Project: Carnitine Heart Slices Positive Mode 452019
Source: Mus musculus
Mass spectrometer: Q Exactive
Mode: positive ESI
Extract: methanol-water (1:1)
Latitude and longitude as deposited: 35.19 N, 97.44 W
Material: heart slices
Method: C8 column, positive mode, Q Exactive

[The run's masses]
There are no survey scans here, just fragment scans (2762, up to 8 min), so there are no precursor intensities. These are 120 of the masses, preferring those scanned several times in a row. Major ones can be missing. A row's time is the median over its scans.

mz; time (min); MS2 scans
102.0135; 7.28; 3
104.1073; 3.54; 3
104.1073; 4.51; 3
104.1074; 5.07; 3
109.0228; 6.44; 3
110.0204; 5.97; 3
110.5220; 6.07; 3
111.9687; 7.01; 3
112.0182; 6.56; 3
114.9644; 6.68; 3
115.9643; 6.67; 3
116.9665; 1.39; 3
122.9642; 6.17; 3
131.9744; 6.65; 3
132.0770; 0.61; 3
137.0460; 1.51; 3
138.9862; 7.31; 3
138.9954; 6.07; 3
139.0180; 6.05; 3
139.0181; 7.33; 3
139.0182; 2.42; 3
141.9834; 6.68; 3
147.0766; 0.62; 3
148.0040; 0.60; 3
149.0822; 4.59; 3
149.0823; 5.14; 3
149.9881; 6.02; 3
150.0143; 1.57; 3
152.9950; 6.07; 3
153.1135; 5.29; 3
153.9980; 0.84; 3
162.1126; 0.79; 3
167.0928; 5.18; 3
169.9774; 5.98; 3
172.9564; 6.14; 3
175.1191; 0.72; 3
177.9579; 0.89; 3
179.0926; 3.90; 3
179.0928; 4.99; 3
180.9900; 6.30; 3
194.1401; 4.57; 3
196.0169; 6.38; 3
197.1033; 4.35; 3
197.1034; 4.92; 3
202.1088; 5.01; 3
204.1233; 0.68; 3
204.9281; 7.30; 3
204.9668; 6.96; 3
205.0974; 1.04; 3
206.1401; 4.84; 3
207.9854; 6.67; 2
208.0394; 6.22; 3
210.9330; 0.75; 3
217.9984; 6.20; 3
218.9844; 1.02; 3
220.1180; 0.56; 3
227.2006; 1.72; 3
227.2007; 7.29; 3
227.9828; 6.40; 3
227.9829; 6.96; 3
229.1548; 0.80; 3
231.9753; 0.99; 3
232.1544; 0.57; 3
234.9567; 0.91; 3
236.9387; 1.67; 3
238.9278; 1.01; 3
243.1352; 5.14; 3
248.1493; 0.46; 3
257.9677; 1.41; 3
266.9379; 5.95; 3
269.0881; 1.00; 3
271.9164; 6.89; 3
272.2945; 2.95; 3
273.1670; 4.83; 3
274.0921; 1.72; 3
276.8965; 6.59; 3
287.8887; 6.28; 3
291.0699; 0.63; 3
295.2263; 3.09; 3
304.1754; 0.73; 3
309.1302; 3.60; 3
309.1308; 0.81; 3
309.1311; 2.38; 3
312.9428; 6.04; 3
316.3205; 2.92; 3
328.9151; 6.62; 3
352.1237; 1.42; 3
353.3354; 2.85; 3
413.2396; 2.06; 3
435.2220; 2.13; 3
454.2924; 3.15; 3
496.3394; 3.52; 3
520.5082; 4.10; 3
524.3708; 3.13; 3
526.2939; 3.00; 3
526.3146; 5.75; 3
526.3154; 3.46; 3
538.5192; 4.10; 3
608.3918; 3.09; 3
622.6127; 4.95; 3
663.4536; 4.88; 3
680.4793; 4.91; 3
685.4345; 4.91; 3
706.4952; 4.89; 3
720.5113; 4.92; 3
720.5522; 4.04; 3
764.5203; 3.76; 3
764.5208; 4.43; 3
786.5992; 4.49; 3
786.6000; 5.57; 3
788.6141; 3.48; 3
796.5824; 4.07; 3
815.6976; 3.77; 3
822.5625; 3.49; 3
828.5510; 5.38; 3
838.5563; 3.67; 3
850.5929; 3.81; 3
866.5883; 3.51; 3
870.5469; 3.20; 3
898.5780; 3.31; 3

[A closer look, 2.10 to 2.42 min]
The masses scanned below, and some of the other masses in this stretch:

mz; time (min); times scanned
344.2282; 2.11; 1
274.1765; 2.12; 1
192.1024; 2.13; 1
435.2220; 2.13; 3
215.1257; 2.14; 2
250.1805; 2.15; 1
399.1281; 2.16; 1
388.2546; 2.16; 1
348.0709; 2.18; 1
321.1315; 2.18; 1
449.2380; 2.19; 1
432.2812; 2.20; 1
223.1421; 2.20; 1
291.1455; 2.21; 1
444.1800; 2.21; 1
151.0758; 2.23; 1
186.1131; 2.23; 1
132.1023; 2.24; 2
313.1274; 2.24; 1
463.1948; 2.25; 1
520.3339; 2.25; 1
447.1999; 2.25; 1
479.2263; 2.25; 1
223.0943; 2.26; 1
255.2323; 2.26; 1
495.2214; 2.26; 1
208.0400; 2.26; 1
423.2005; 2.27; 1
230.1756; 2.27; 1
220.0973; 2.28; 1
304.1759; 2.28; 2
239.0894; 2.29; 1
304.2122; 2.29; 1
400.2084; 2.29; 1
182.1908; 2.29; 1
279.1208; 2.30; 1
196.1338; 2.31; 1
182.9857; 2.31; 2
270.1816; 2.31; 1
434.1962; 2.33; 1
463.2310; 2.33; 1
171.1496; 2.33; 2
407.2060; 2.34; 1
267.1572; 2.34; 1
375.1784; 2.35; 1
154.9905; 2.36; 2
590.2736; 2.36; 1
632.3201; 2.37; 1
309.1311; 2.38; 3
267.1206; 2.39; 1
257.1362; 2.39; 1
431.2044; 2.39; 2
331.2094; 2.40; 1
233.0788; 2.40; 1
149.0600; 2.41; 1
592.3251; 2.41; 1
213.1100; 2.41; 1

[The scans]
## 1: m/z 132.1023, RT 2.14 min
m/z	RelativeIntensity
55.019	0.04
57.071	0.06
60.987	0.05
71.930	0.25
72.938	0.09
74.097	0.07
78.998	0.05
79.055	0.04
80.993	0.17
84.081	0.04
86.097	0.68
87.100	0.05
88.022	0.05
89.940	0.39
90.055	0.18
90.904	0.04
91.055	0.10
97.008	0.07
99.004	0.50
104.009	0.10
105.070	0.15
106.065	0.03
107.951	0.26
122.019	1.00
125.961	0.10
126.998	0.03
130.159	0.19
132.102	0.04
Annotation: Likely formula C6H13NO2 ([M+H]+, ion C6H14NO2+). Some main peaks are unassigned, so the spectrum may be mixed.

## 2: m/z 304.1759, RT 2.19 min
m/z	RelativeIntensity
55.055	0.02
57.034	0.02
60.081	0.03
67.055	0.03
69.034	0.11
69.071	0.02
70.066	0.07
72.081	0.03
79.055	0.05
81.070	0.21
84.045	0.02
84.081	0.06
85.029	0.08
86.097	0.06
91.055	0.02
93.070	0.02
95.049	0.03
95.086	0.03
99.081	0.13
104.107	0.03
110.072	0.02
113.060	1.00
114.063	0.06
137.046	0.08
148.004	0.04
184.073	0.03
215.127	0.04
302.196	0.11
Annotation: Best ion formula, uncertain: C14H26NO6+. (p = 0.80).
Annotated peaks: 137.046 C4H9O5+ loss of C10H17NO; 113.060 C6H9O2+ loss of C8H17NO4; 99.081 C6H11O+; 86.097 C5H12N+; 85.029 C4H5O2+; 84.081 C5H10N+; 81.070 C6H9+; 79.055 C6H7+; 70.066 C4H8N+; 69.034 C4H5O+

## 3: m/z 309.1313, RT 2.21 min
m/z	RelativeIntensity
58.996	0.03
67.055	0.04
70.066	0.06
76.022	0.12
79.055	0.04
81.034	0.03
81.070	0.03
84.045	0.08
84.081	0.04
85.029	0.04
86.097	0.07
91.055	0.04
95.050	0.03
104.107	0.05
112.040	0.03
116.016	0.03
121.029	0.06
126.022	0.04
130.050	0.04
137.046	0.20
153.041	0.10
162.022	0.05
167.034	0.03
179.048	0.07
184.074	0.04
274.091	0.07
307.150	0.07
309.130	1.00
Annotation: By mass alone: 130.050 C5H8NO3+, 112.040 C5H6NO2+, 104.107 C5H14NO+, 95.050 C6H7O+, 91.055 C7H7+, 86.097 C5H12N+, 85.029 C4H5O2+, 84.081 C5H10N+, 84.045 C4H6NO+, 81.070 C6H9+, 81.034 C5H5O+, 79.055 C6H7+, 70.066 C4H8N+, 67.055 C5H7+. Possible markers: 104.107 (choline), 91.055 (benzyl or tropylium), 84.081 (lysine or pipecolate immonium).

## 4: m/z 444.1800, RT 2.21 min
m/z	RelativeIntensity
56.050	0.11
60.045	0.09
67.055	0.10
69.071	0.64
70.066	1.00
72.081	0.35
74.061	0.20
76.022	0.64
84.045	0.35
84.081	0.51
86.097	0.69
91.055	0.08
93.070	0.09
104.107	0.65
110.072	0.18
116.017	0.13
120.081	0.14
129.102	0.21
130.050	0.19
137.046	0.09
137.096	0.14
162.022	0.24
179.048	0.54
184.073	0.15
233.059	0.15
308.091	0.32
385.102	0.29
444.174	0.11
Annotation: Likely formula C19H29N3O7S ([M+H]+, ion C19H30N3O7S+). (p = 0.82).
Annotated peaks: 308.091 C10H18N3O6S+ loss of C9H12O; 137.096 C9H13O+; 130.050 C5H8NO3+; 129.102 C6H13N2O+; 120.081 C8H10N+; 116.017 C4H6NOS+; 110.072 C5H8N3+; 104.107 C5H14NO+; 93.070 C7H9+; 91.055 C7H7+; 86.097 C5H12N+; 84.081 C5H10N+; 84.045 C4H6NO+; 76.022 C2H6NS+; 74.061 C3H8NO+; 72.081 C4H10N+; 70.066 C4H8N+; 69.071 C5H9+; 67.055 C5H7+; 60.045 C2H6NO+; 56.050 C3H6N+
Structure candidates for C19H29N3O7S [M+H]+, most likely first: CCCCC=CC=CC(=O)NC(CCC(=O)NC(CS)C(=O)NCC(=O)O)C(=O)O (in silico): 0.20; none of these: 0.80

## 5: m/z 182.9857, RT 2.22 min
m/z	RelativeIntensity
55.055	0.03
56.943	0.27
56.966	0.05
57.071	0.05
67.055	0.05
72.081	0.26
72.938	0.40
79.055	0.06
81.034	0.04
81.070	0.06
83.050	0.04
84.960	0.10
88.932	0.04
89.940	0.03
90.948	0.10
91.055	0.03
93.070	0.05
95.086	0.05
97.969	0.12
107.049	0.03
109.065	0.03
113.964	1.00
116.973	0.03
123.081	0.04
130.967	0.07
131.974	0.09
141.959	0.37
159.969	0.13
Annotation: Likely iron adduct ion: FeC5H7N2O2+. (p = 0.92)

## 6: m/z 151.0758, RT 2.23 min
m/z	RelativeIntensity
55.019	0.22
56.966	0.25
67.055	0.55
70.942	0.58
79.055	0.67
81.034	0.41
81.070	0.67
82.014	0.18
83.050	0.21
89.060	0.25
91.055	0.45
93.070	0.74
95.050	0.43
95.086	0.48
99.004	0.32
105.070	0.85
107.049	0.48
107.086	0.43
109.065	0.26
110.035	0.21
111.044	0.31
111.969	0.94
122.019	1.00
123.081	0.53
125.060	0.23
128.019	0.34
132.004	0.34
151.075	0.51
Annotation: Composition C9H11O2+; not identified further. (p = 0.92).
Annotated peaks: 151.075 C9H11O2+ (precursor); 125.060 C7H9O2+ loss of C2H2; 123.081 C8H11O+ loss of CO; 111.044 C6H7O2+ loss of C3H4; 109.065 C7H9O+ loss of C2H2O; 107.086 C8H11+ loss of CO2; 107.049 C7H7O+ loss of C2H4O; 105.070 C8H9+ loss of CH2O2; 95.086 C7H11+ loss of C2O2; 95.050 C6H7O+ loss of C3H4O; 93.070 C7H9+ loss of C2H2O2; 91.055 C7H7+ loss of C2H4O2; 83.050 C5H7O+ loss of C4H4O; 81.070 C6H9+ loss of C3H2O2; 81.034 C5H5O+ loss of C4H6O; 79.055 C6H7+ loss of C3H4O2; 67.055 C5H7+ loss of C4H4O2; 55.019 C3H3O+ loss of C6H8O

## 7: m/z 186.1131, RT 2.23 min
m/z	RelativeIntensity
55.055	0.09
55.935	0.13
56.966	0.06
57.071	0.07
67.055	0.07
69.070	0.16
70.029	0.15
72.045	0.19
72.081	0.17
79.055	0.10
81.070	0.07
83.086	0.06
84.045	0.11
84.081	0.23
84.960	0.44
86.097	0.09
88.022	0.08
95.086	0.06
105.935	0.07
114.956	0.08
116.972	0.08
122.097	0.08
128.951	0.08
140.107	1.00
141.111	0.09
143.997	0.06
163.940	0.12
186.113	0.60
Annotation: Likely formula C9H15NO3 ([M+H]+, ion C9H16NO3+). (p = 0.87).
Annotated peaks: 186.113 C9H16NO3+ (precursor); 140.107 C8H14NO+ loss of CH2O2; 122.097 C8H12N+ loss of CH2O2 + H2O; 95.086 C7H11+ loss of C2H5NO3; 86.097 C5H12N+ loss of C4H4O3; 84.081 C5H10N+ loss of C4H6O3; 84.045 C4H6NO+ loss of C5H10O2; 83.086 C6H11+ loss of C3H5NO3; 81.070 C6H9+ loss of C3H7NO3; 79.055 C6H7+ loss of C3H9NO3; 72.081 C4H10N+ loss of C5H6O3; 72.045 C3H6NO+ loss of C6H10O2; 70.029 C3H4NO+ loss of C6H12O2; 69.070 C5H9+ loss of C4H7NO3; 67.055 C5H7+ loss of C4H9NO3; 57.071 C4H9+ loss of C5H7NO3; 55.055 C4H7+ loss of C5H9NO3

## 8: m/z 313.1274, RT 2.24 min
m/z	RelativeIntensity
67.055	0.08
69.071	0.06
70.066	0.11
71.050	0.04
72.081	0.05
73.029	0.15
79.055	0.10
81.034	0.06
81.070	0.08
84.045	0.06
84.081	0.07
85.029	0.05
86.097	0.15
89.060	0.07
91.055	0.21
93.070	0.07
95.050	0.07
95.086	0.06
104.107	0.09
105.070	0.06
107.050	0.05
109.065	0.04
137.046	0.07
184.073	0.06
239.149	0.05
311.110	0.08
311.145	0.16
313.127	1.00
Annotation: By mass alone: 107.050 C7H7O+, 105.070 C8H9+, 104.107 C5H14NO+, 95.086 C7H11+, 95.050 C6H7O+, 93.070 C7H9+, 91.055 C7H7+, 89.060 C4H9O2+, 86.097 C5H12N+, 85.029 C4H5O2+, 84.081 C5H10N+, 84.045 C4H6NO+, 81.070 C6H9+, 81.034 C5H5O+, 79.055 C6H7+, 73.029 C3H5O2+, 72.081 C4H10N+, 71.050 C4H7O+, 70.066 C4H8N+, 69.071 C5H9+, 67.055 C5H7+. Possible markers: 104.107 (choline), 91.055 (benzyl or tropylium), 89.060 (polyethylene glycol unit).

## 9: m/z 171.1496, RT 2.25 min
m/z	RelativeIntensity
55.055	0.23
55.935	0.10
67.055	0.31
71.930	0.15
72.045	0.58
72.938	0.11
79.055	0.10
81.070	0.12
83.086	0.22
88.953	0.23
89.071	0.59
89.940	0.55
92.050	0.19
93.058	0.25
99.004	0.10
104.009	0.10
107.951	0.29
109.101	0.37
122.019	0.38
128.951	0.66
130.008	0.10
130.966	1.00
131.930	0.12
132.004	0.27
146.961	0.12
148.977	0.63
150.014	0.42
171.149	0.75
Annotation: Best ion formula, uncertain: C9H19N2O+. A better scan would help confirm this. Some main peaks are unassigned, so the spectrum may be mixed.

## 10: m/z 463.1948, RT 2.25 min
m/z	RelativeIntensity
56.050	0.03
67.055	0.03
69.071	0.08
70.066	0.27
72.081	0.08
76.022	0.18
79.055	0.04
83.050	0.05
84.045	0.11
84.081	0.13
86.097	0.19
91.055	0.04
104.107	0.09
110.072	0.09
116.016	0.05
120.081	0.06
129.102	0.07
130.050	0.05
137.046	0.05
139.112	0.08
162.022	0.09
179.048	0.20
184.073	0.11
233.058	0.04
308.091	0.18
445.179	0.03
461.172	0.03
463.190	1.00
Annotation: By mass alone: 130.050 C5H8NO3+, 120.081 C8H10N+, 110.072 C5H8N3+, 104.107 C5H14NO+, 91.055 C7H7+, 86.097 C5H12N+, 84.081 C5H10N+, 84.045 C4H6NO+, 83.050 C5H7O+, 79.055 C6H7+, 72.081 C4H10N+, 70.066 C4H8N+, 69.071 C5H9+, 67.055 C5H7+, 56.050 C3H6N+. Possible markers: 120.081 (phenylalanine immonium), 110.072 (histidine immonium), 104.107 (choline). Formula candidates: C18H32N4O8P+ 0.12.

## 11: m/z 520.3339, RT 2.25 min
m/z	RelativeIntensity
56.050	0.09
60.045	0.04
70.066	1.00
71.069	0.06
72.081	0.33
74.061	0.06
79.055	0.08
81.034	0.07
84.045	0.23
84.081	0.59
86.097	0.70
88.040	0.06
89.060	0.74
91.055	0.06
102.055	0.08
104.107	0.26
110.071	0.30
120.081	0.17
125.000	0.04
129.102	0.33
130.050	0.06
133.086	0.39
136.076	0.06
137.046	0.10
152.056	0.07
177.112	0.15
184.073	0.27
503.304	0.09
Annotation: Best ion formula, uncertain: C22H50NO12+. (p = 0.90). Class: Organooxygen compounds. A better scan would help confirm this.
Annotated peaks: 177.112 C8H17O4+; 152.056 C4H10NO5+; 137.046 C4H9O5+; 133.086 C6H13O3+; 91.055 C7H7+; 89.060 C4H9O2+; 81.034 C5H5O+; 79.055 C6H7+

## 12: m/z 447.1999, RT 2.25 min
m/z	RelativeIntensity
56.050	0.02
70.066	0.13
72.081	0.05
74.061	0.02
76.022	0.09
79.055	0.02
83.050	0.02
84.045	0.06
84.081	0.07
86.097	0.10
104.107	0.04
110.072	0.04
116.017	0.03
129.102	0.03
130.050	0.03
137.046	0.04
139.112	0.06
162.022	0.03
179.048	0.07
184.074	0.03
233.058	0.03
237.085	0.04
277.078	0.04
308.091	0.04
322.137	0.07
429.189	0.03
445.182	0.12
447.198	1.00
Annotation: By mass alone: 130.050 C5H8NO3+, 110.072 C5H8N3+, 104.107 C5H14NO+, 86.097 C5H12N+, 84.081 C5H10N+, 84.045 C4H6NO+, 83.050 C5H7O+, 79.055 C6H7+, 74.061 C3H8NO+, 72.081 C4H10N+, 70.066 C4H8N+, 56.050 C3H6N+. Possible markers: 110.072 (histidine immonium), 104.107 (choline), 84.081 (lysine or pipecolate immonium).

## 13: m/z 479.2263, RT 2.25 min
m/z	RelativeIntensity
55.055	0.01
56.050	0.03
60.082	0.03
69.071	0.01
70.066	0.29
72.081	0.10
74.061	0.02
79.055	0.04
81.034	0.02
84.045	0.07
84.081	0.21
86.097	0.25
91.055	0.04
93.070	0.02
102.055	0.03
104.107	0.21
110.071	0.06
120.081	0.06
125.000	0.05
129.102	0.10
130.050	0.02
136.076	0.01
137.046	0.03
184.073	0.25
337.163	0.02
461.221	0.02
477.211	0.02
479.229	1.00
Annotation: By mass alone: 130.050 C5H8NO3+, 120.081 C8H10N+, 110.071 C5H8N3+, 104.107 C5H14NO+, 102.055 C4H8NO2+, 93.070 C7H9+, 91.055 C7H7+, 86.097 C5H12N+, 84.081 C5H10N+, 84.045 C4H6NO+, 81.034 C5H5O+, 79.055 C6H7+, 74.061 C3H8NO+, 72.081 C4H10N+, 70.066 C4H8N+, 60.082 C3H10N+, 56.050 C3H6N+. Possible markers: 120.081 (phenylalanine immonium), 110.071 (histidine immonium), 104.107 (choline).

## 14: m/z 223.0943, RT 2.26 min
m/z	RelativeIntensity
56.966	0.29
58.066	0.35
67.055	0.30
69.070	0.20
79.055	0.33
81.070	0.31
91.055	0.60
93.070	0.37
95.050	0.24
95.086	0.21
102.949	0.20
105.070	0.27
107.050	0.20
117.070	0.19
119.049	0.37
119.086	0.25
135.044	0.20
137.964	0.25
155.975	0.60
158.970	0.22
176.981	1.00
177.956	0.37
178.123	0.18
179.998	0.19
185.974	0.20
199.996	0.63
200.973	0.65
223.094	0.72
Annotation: Best ion formula, uncertain: C10H16NaO4+. A better scan would help confirm this.

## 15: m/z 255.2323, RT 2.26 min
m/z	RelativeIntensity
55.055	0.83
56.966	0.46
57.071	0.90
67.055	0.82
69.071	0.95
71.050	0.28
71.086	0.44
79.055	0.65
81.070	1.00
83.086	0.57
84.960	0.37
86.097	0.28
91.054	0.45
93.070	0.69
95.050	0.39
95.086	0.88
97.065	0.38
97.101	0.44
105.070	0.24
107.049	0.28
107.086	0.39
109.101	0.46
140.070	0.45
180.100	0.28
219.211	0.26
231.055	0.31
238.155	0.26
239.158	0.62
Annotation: By mass alone: 109.101 C8H13+, 97.101 C7H13+, 97.065 C6H9O+, 95.086 C7H11+, 83.086 C6H11+, 81.070 C6H9+, 71.086 C5H11+, 71.050 C4H7O+, 69.071 C5H9+, 67.055 C5H7+, 57.071 C4H9+, 55.055 C4H7+.

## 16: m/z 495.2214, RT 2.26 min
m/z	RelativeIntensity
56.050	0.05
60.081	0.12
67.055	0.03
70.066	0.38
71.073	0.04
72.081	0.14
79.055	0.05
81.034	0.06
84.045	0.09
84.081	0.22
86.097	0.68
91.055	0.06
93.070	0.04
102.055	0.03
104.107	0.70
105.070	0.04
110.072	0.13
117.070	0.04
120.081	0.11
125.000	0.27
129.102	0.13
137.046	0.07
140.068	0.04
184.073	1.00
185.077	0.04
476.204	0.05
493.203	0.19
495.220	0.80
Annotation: By mass alone: 137.046 C5H5N4O+, 120.081 C8H10N+, 110.072 C5H8N3+, 104.107 C5H14NO+, 91.055 C7H7+, 86.097 C5H12N+, 84.081 C5H10N+, 84.045 C4H6NO+, 81.034 C5H5O+, 72.081 C4H10N+, 70.066 C4H8N+, 60.081 C3H10N+, 56.050 C3H6N+. Possible markers: 104.107 (choline), 84.081 (lysine or pipecolate immonium), 70.066 (proline immonium). Formula candidates: C19H36N4O9P+ 0.21.

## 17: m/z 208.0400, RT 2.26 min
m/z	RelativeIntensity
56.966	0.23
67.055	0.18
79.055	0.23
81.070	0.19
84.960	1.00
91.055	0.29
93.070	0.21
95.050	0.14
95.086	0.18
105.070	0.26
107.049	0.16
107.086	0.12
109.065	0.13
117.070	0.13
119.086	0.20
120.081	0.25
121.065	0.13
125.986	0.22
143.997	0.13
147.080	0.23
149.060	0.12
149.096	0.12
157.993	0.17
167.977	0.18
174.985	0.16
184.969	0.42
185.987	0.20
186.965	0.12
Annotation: Not annotated.

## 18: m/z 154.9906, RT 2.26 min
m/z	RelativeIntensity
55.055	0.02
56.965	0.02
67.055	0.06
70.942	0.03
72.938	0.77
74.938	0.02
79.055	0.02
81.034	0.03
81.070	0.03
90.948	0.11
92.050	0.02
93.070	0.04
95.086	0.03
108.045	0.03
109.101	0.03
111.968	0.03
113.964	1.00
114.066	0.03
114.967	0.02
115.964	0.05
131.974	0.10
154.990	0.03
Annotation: Likely iron adduct ion: FeC4H7N2O+. (p = 0.94)

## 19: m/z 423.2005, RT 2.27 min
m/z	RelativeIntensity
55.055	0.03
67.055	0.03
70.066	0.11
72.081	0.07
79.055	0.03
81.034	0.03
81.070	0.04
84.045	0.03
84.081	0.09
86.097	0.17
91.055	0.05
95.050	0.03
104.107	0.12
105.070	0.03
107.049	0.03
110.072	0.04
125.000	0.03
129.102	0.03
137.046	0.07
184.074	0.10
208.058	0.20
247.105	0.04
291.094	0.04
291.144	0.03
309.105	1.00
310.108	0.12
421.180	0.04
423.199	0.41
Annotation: By mass alone: 104.107 C5H14NO+, 86.097 C5H12N+, 84.081 C5H10N+, 72.081 C4H10N+, 70.066 C4H8N+.

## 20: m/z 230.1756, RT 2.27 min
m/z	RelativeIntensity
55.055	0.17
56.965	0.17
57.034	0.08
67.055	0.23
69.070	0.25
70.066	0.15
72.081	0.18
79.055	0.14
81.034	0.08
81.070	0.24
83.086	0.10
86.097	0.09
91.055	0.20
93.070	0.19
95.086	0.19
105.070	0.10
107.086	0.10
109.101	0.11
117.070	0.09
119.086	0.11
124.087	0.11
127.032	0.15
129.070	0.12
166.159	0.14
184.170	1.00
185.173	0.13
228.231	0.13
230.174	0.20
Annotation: Best ion formula, uncertain: C12H24NO3+. A better scan would help confirm this. (p = 0.73).
Annotated peaks: 230.174 C12H24NO3+ (precursor); 184.170 C11H22NO+ loss of CH2O2; 166.159 C11H20N+ loss of CH2O2 + H2O; 119.086 C9H11+; 117.070 C9H9+; 109.101 C8H13+ loss of C4H11NO3; 107.086 C8H11+; 105.070 C8H9+; 95.086 C7H11+ loss of C5H13NO3; 93.070 C7H9+; 91.055 C7H7+; 86.097 C5H12N+ loss of C7H12O3; 83.086 C6H11+ loss of C6H13NO3; 81.070 C6H9+ loss of C6H15NO3; 81.034 C5H5O+; 79.055 C6H7+; 72.081 C4H10N+ loss of C8H14O3; 70.066 C4H8N+ loss of C8H16O3; 69.070 C5H9+ loss of C7H15NO3; 67.055 C5H7+ loss of C7H17NO3; 57.034 C3H5O+ loss of C9H19NO2; 55.055 C4H7+ loss of C8H17NO3

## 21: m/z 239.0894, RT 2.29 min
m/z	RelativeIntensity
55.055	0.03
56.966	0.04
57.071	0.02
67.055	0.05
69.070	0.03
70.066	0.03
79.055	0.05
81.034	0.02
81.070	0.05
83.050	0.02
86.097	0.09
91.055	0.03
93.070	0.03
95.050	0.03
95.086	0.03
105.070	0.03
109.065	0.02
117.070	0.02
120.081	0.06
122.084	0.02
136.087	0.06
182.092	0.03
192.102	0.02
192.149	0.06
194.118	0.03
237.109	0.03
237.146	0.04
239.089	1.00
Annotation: By mass alone: 136.087 C7H10N3+, 120.081 C8H10N+, 95.086 C7H11+, 95.050 C6H7O+, 93.070 C7H9+, 86.097 C5H12N+, 83.050 C5H7O+, 81.070 C6H9+, 81.034 C5H5O+, 79.055 C6H7+, 70.066 C4H8N+, 69.070 C5H9+, 67.055 C5H7+, 57.071 C4H9+, 55.055 C4H7+. Possible markers: 120.081 (phenylalanine immonium), 86.097 (leucine or isoleucine immonium), 70.066 (proline immonium).

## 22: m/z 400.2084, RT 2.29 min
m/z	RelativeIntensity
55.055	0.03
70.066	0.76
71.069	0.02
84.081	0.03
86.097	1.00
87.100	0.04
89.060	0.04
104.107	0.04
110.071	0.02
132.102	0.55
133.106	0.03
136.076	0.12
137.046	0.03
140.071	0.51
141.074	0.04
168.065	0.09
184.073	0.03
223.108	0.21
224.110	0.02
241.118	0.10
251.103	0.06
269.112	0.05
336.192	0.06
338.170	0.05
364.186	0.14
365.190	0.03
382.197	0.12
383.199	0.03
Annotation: By mass alone: 86.097 C5H12N+, 70.066 C4H8N+. Possible markers: 70.066 (proline immonium). Formula candidates: C18H30N3O7+ 0.14.

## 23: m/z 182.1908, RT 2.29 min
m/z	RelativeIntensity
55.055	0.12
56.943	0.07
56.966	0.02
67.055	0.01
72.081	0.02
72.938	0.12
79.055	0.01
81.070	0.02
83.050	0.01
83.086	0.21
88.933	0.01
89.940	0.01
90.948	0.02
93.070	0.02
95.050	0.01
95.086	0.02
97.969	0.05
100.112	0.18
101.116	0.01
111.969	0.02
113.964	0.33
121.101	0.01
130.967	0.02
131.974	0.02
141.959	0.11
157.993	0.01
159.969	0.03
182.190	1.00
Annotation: Composition C12H24N+; not identified further.

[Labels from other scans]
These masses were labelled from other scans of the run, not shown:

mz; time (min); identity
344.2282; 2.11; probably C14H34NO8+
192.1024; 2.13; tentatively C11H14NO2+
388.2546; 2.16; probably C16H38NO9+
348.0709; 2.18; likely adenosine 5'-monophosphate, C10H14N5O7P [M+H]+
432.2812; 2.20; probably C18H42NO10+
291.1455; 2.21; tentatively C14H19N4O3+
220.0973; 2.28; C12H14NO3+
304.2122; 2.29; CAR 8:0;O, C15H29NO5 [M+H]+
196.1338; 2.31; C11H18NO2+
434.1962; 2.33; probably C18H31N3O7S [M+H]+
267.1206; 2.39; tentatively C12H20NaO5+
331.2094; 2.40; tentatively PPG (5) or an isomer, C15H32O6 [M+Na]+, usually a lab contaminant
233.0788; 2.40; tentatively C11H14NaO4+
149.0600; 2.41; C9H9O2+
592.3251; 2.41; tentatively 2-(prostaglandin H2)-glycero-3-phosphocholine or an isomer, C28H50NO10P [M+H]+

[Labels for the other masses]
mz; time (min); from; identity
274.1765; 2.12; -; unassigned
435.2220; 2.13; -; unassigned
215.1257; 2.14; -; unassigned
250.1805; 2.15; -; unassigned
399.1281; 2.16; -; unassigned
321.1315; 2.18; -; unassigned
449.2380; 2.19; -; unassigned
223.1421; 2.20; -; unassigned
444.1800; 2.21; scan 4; probably C19H29N3O7S [M+H]+
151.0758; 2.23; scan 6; C9H11O2+
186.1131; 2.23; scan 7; probably C9H15NO3 [M+H]+
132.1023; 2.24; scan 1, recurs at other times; probably C6H13NO2 [M+H]+ (the spectrum may be mixed) (perhaps background, or a peak's tail)
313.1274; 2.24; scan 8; unassigned
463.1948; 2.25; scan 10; unassigned
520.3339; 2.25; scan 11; tentatively C22H50NO12+
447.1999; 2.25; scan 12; unassigned
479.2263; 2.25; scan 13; unassigned
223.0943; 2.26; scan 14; tentatively C10H16NaO4+
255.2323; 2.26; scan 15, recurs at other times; unassigned (perhaps background, or a peak's tail)
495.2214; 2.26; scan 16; unassigned
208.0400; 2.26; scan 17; unassigned
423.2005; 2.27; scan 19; unassigned
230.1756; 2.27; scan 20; tentatively C12H24NO3+
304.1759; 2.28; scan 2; tentatively C14H26NO6+
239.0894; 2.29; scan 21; unassigned
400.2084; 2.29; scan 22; unassigned
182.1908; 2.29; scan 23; probably C12H24N+
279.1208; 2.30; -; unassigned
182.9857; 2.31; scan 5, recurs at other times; probably an iron adduct ion (perhaps background, or a peak's tail)
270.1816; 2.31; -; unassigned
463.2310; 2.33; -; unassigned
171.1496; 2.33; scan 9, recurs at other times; tentatively C9H19N2O+ (the spectrum may be mixed) (perhaps background, or a peak's tail)
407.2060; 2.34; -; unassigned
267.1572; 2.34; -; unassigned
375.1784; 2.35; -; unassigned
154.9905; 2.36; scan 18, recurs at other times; probably an iron adduct ion (perhaps background, or a peak's tail)
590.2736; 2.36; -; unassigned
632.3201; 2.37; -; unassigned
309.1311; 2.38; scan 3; unassigned
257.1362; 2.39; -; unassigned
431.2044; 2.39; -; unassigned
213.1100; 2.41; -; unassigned